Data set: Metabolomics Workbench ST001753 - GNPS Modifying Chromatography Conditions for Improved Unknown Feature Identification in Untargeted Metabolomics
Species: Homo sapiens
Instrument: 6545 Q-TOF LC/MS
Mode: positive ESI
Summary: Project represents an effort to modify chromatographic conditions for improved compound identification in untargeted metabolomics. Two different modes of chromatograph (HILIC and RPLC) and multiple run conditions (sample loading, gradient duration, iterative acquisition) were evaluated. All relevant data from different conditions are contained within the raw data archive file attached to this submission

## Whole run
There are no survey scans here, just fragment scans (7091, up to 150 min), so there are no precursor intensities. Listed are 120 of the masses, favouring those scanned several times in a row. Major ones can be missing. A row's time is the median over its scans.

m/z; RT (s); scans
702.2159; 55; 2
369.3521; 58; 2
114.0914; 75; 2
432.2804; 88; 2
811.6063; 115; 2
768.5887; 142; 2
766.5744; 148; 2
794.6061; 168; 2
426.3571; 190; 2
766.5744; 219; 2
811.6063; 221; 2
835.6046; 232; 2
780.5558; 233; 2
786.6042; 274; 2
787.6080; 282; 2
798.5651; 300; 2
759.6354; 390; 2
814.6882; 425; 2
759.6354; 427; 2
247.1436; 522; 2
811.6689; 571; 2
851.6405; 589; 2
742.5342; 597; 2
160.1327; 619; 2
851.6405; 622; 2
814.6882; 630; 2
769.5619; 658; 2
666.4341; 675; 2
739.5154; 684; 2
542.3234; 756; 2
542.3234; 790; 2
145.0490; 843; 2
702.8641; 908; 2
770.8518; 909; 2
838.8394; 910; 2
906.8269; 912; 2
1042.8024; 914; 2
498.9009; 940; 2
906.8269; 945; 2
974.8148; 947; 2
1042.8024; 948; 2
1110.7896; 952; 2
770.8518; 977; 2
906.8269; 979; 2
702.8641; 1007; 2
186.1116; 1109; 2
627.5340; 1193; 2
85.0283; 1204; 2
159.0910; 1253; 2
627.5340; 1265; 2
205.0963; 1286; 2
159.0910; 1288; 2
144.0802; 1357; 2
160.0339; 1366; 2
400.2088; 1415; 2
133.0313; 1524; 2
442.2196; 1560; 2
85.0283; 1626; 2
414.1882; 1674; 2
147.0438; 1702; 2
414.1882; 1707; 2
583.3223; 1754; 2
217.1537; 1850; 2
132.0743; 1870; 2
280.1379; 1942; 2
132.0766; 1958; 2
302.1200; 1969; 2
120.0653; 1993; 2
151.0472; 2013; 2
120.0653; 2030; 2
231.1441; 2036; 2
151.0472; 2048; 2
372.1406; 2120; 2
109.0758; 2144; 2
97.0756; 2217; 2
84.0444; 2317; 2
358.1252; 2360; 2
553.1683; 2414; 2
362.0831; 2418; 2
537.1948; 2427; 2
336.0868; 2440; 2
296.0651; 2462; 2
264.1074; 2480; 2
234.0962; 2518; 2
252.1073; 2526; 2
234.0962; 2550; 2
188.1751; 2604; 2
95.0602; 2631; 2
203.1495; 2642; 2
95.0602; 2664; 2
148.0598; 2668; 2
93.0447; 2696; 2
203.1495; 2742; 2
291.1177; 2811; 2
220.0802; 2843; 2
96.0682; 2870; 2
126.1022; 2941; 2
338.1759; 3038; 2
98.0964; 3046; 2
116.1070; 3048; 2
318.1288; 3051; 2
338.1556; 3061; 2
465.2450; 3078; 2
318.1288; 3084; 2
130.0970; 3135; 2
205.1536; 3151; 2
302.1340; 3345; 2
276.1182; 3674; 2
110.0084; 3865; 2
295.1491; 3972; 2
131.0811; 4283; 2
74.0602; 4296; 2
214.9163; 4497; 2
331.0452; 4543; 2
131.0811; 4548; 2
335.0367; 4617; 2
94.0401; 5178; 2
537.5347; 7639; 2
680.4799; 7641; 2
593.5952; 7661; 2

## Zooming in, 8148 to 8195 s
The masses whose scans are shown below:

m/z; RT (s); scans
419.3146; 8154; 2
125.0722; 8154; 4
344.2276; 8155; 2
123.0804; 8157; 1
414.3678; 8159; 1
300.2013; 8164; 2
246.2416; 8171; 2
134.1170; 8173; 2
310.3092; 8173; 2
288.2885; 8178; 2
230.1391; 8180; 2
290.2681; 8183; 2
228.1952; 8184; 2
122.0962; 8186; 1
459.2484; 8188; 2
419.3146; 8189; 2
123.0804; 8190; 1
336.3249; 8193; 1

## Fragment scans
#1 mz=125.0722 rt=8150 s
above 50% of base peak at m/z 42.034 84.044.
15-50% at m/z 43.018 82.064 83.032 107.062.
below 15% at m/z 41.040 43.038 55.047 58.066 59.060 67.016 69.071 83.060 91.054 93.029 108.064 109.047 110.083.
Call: Neutral losses: H2O to 107.062. By mass alone: 84.044 C4H6NO+, 59.060 C2H7N2+, 58.066 C3H8N+, 43.018 C2H3O+, 42.034 C2H4N+.

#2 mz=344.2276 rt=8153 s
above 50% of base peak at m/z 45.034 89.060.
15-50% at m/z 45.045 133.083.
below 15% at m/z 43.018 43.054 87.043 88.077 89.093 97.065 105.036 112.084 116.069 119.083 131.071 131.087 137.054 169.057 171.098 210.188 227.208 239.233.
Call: By mass alone: 89.060 C4H9O2+, 87.043 C4H7O2+, 45.034 C2H5O+, 43.018 C2H3O+.

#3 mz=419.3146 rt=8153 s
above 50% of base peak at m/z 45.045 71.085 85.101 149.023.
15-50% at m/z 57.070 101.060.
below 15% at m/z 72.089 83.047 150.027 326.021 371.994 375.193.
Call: By mass alone: 85.101 C6H13+, 71.085 C5H11+, 57.070 C4H9+. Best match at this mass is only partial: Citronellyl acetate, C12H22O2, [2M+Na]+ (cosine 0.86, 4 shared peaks).

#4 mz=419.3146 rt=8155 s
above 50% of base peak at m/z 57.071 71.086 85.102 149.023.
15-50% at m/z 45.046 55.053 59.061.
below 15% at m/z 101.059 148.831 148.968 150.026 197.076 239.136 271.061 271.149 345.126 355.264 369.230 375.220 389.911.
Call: By mass alone: 85.102 C6H13+, 71.086 C5H11+, 59.061 C2H7N2+, 57.071 C4H9+, 55.053 C4H7+. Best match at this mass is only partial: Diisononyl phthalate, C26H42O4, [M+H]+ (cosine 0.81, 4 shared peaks).

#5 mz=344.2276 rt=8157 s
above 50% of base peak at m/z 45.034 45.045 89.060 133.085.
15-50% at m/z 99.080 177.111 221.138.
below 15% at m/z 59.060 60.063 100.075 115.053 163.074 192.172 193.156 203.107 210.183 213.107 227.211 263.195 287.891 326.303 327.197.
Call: By mass alone: 89.060 C4H9O2+, 59.060 C2H7N2+, 45.034 C2H5O+.

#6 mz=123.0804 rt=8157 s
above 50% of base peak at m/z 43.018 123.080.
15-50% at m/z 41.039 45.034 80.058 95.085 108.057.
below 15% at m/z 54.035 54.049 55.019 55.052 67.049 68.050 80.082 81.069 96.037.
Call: C8H11O+; most likely C8H10O as [M+H]+. No structure assigned. (p = 0.81).
Possible structures for C8H10O [M+H]+ (probability): 2,3,4-trimethylcyclopenta-2,4-dien-1-one, CC1=CC(=O)C(C)=C1C (14%); 2-propan-2-ylcyclopenta-2,4-dien-1-one, CC(C)C1=CC=CC1=O (11%); 2,6-dimethylcyclohexa-2,4-dien-1-one, CC1=CC=CC(C)C1=O (8%); none of these (67%)
Annotated peaks: 41.039 C3H5+ (loss of C5H6O); 43.018 C2H3O+ (loss of C6H8); 45.034 C2H5O+ (loss of C6H6); 81.069 C6H9+ (loss of C2H2O); 95.085 C7H11+ (loss of CO); 108.057 C7H8O+•; 123.080 precursor

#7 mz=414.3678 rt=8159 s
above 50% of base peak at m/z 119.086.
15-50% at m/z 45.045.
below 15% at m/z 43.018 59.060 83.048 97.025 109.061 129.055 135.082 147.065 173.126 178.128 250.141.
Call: By mass alone: 119.086 C9H11+, 59.060 C2H7N2+, 43.018 C2H3O+. Formula candidates: C23H48N3O3+ 0.15.

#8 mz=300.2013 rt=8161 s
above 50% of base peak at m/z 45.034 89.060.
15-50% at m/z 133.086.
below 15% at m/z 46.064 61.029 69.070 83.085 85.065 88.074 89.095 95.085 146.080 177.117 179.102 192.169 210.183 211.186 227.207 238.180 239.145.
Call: Likely Hexaethylene glycol, OCCOCCOCCOCCOCCOCCO (C12H26O7, [M+NH4]+). (p = 0.88).
Possible structures for C12H26O7 [M+NH4]+ (probability): Hexaethylene glycol, OCCOCCOCCOCCOCCOCCO (88%); none of these (12%)
Annotated peaks: 45.034 C2H5O+; 61.029 C2H5O2+; 69.070 C5H9+; 83.085 C6H11+; 85.065 C5H9O+; 89.060 C4H9O2+; 133.086 C6H13O3+

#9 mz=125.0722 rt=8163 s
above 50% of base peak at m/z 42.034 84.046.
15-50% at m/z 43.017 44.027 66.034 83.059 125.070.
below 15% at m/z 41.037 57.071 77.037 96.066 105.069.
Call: By mass alone: 66.034 C4H4N+, 43.017 C2H3O+, 42.034 C2H4N+.

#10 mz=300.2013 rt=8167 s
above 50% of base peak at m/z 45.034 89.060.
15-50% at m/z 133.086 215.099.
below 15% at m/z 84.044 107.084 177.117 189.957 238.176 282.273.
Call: Likely Hexaethylene glycol, OCCOCCOCCOCCOCCOCCO (C12H26O7, [M+NH4]+). (p = 0.89).
Possible structures for C12H26O7 [M+NH4]+ (probability): Hexaethylene glycol, OCCOCCOCCOCCOCCOCCO (89%); none of these (11%)
Annotated peaks: 45.034 C2H5O+; 89.060 C4H9O2+; 133.086 C6H13O3+

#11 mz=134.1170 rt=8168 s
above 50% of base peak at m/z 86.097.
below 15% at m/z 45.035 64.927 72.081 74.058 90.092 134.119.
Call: C6H16NO2+; most likely C6H15NO2 as [M+H]+. No structure assigned. (p = 0.91).
Annotated peaks: 72.081 C4H10N+ (loss of C2H6O2); 86.097 C5H12N+ (loss of CH4O2); 134.119 precursor

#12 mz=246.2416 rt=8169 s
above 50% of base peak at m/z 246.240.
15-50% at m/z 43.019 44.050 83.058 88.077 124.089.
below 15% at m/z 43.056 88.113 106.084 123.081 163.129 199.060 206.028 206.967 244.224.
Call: Best ion formula, uncertain: C14H32NO2+.

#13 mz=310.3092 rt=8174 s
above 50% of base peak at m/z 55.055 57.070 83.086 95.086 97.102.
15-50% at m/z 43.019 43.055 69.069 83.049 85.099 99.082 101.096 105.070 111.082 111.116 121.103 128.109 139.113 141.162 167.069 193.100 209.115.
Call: Best ion formula, uncertain: C20H40NO+. (p = 0.59).
Annotated peaks: 43.019 C2H3O+; 43.055 C3H7+; 55.055 C4H7+; 57.070 C4H9+; 69.069 C5H9+; 83.049 C5H7O+; 83.086 C6H11+; 95.086 C7H11+; 97.102 C7H13+; 101.096 C6H13O+; 105.070 C8H9+; 111.116 C8H15+ (loss of C12H25NO); 139.113 C9H15O+ (loss of C11H25N); 141.162 C10H21+ (loss of C10H19NO)

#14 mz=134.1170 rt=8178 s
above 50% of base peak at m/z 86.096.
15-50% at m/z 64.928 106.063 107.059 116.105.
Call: Best ion formula, uncertain: C6H16NO2+. This spectrum alone may not be enough to confirm it. (p = 0.81).
Annotated peaks: 86.096 C5H12N+ (loss of CH4O2)

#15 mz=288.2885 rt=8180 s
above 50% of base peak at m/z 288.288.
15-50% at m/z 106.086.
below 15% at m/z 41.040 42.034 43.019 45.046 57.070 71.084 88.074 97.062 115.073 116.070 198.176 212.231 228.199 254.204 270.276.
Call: Ion formula C17H38NO2+; adduct and structure open. (p = 0.94).
Possible structures for C17H34O2 [M+NH4]+ (probability): Methyl hexadecanoate, CCCCCCCCCCCCCCCC(=O)OC (29%); FA 17:0, CCCCCCCCCCCCCCCCC(=O)O (10%); none of these (61%)
Annotated peaks: 41.040 C3H5+; 42.034 C2H4N+; 43.019 C2H3O+; 57.070 C4H9+; 106.086 C4H12NO2+ (loss of C13H26); 288.288 precursor

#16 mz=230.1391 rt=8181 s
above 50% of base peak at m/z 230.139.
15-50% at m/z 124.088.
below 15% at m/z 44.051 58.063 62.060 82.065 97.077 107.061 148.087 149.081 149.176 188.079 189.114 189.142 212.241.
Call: Ion formula C12H16N5+; adduct and structure open. (p = 0.94). Class: Diazines.
Annotated peaks: 44.051 C2H6N+ (loss of C10H10N4); 82.065 C5H8N+ (loss of C7H8N4); 97.077 C5H9N2+ (loss of C7H7N3); 107.061 C6H7N2+ (loss of C6H9N3); 148.087 C8H10N3+ (loss of C4H6N2); 149.081 C7H9N4+ (loss of C5H7N); 189.114 C10H13N4+ (loss of C2H3N); 230.139 precursor

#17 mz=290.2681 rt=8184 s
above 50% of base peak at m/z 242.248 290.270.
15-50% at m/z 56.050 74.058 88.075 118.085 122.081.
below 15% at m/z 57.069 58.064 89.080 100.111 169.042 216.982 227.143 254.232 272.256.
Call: C16H36NO3+; most likely C16H35NO3 as [M+H]+. No structure assigned. (p = 0.87). Class: Organonitrogen compounds.
Possible structures for C16H35NO3 [M+H]+ (probability): N,N-bis(2-hydroxyethyl)dodecan-1-amine oxide, CCCCCCCCCCCC[N+]([O-])(CCO)CCO (49%); none of these (51%)
Annotated peaks: 56.050 C3H6N+; 57.069 C4H9+; 58.064 C3H8N+; 88.075 C4H10NO+; 100.111 C6H14N+ (loss of C10H22O3); 118.085 C5H12NO2+ (loss of C11H24O); 122.081 C4H12NO3+ (loss of C12H24); 242.248 C15H32NO+ (loss of CH4O2); 290.270 precursor

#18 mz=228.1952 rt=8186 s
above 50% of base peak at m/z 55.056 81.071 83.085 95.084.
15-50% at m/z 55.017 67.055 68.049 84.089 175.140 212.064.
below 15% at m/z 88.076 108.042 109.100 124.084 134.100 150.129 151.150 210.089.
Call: Ion formula C13H26NO2+; adduct and structure open. A better scan would help confirm this.

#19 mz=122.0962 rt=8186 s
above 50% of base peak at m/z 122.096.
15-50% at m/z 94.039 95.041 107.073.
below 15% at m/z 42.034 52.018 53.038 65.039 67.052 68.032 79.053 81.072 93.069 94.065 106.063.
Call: Ion formula C8H12N+; adduct and structure open. (p = 0.99). Class: Pyridines and derivatives.
Annotated peaks: 42.034 C2H4N+ (loss of C6H8); 52.018 C3H2N+ (loss of C5H10); 53.038 C4H5+ (loss of C4H7N); 65.039 C5H5+ (loss of C3H7N); 93.069 C7H9+ (loss of CH3N); 94.065 C6H8N+ (loss of C2H4); 107.073 C7H9N+•; 122.096 precursor

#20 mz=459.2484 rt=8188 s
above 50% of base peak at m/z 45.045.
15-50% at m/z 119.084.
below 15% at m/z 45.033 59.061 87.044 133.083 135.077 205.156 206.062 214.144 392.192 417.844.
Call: By mass alone: 87.044 C4H7O2+, 59.061 C2H7N2+, 45.033 C2H5O+.

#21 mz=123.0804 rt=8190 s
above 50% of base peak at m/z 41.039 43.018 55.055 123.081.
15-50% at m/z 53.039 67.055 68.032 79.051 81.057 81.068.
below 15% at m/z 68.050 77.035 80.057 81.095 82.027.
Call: C8H11O+; most likely C8H10O as [M+H]+. No structure assigned. (p = 0.83).
Annotated peaks: 41.039 C3H5+ (loss of C5H6O); 43.018 C2H3O+ (loss of C6H8); 53.039 C4H5+ (loss of C4H6O); 55.055 C4H7+ (loss of C4H4O); 67.055 C5H7+ (loss of C3H4O); 123.081 precursor

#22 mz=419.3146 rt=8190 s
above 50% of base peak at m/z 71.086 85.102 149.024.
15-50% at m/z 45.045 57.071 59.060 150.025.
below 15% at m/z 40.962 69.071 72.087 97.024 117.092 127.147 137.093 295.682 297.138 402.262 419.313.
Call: Best ion formula, uncertain: C26H43O4+. This spectrum alone may not be enough to confirm it. (p = 0.64).
Annotated peaks: 57.071 C4H9+; 71.086 C5H11+; 85.102 C6H13+; 127.147 C9H19+; 149.024 C8H5O3+; 419.313 precursor

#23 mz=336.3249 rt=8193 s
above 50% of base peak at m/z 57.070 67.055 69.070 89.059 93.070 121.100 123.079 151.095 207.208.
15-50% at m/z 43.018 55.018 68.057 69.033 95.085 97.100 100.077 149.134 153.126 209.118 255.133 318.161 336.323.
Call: By mass alone: 149.134 C11H17+, 97.100 C7H13+, 93.070 C7H9+, 89.059 C4H9O2+, 69.070 C5H9+, 67.055 C5H7+, 57.070 C4H9+, 55.018 C3H3O+, 43.018 C2H3O+.

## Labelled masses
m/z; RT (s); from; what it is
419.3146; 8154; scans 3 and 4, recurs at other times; unlabelled (perhaps background, or a peak's tail)
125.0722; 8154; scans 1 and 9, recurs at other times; unlabelled (perhaps background, or a peak's tail)
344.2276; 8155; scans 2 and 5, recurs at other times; unlabelled (perhaps background, or a peak's tail)
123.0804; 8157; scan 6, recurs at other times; probably C8H10O [M+H]+ (perhaps background, or a peak's tail)
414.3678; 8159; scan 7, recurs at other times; unlabelled (perhaps background, or a peak's tail)
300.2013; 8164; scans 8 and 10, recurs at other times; likely Hexaethylene glycol, C12H26O7 [M+NH4]+, usually a lab contaminant (perhaps background, or a peak's tail)
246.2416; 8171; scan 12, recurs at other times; tentatively C14H32NO2+ (perhaps background, or a peak's tail)
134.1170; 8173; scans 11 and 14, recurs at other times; probably C6H15NO2 [M+H]+ (perhaps background, or a peak's tail)
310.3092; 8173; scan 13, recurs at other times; tentatively C20H40NO+ (perhaps background, or a peak's tail)
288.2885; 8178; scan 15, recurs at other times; C17H38NO2+ (perhaps background, or a peak's tail)
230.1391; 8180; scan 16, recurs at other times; C12H16N5+ (perhaps background, or a peak's tail)
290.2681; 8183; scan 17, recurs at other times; probably C16H35NO3 [M+H]+ (perhaps background, or a peak's tail)
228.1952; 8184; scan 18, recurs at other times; probably C13H26NO2+ (perhaps background, or a peak's tail)
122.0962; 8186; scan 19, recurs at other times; C8H12N+ (perhaps background, or a peak's tail)
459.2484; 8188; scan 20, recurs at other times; unlabelled (perhaps background, or a peak's tail)
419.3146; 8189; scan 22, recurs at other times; tentatively C26H43O4+ (perhaps background, or a peak's tail)
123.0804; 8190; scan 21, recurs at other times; probably C8H10O [M+H]+ (perhaps background, or a peak's tail)
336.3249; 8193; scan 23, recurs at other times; unlabelled (perhaps background, or a peak's tail)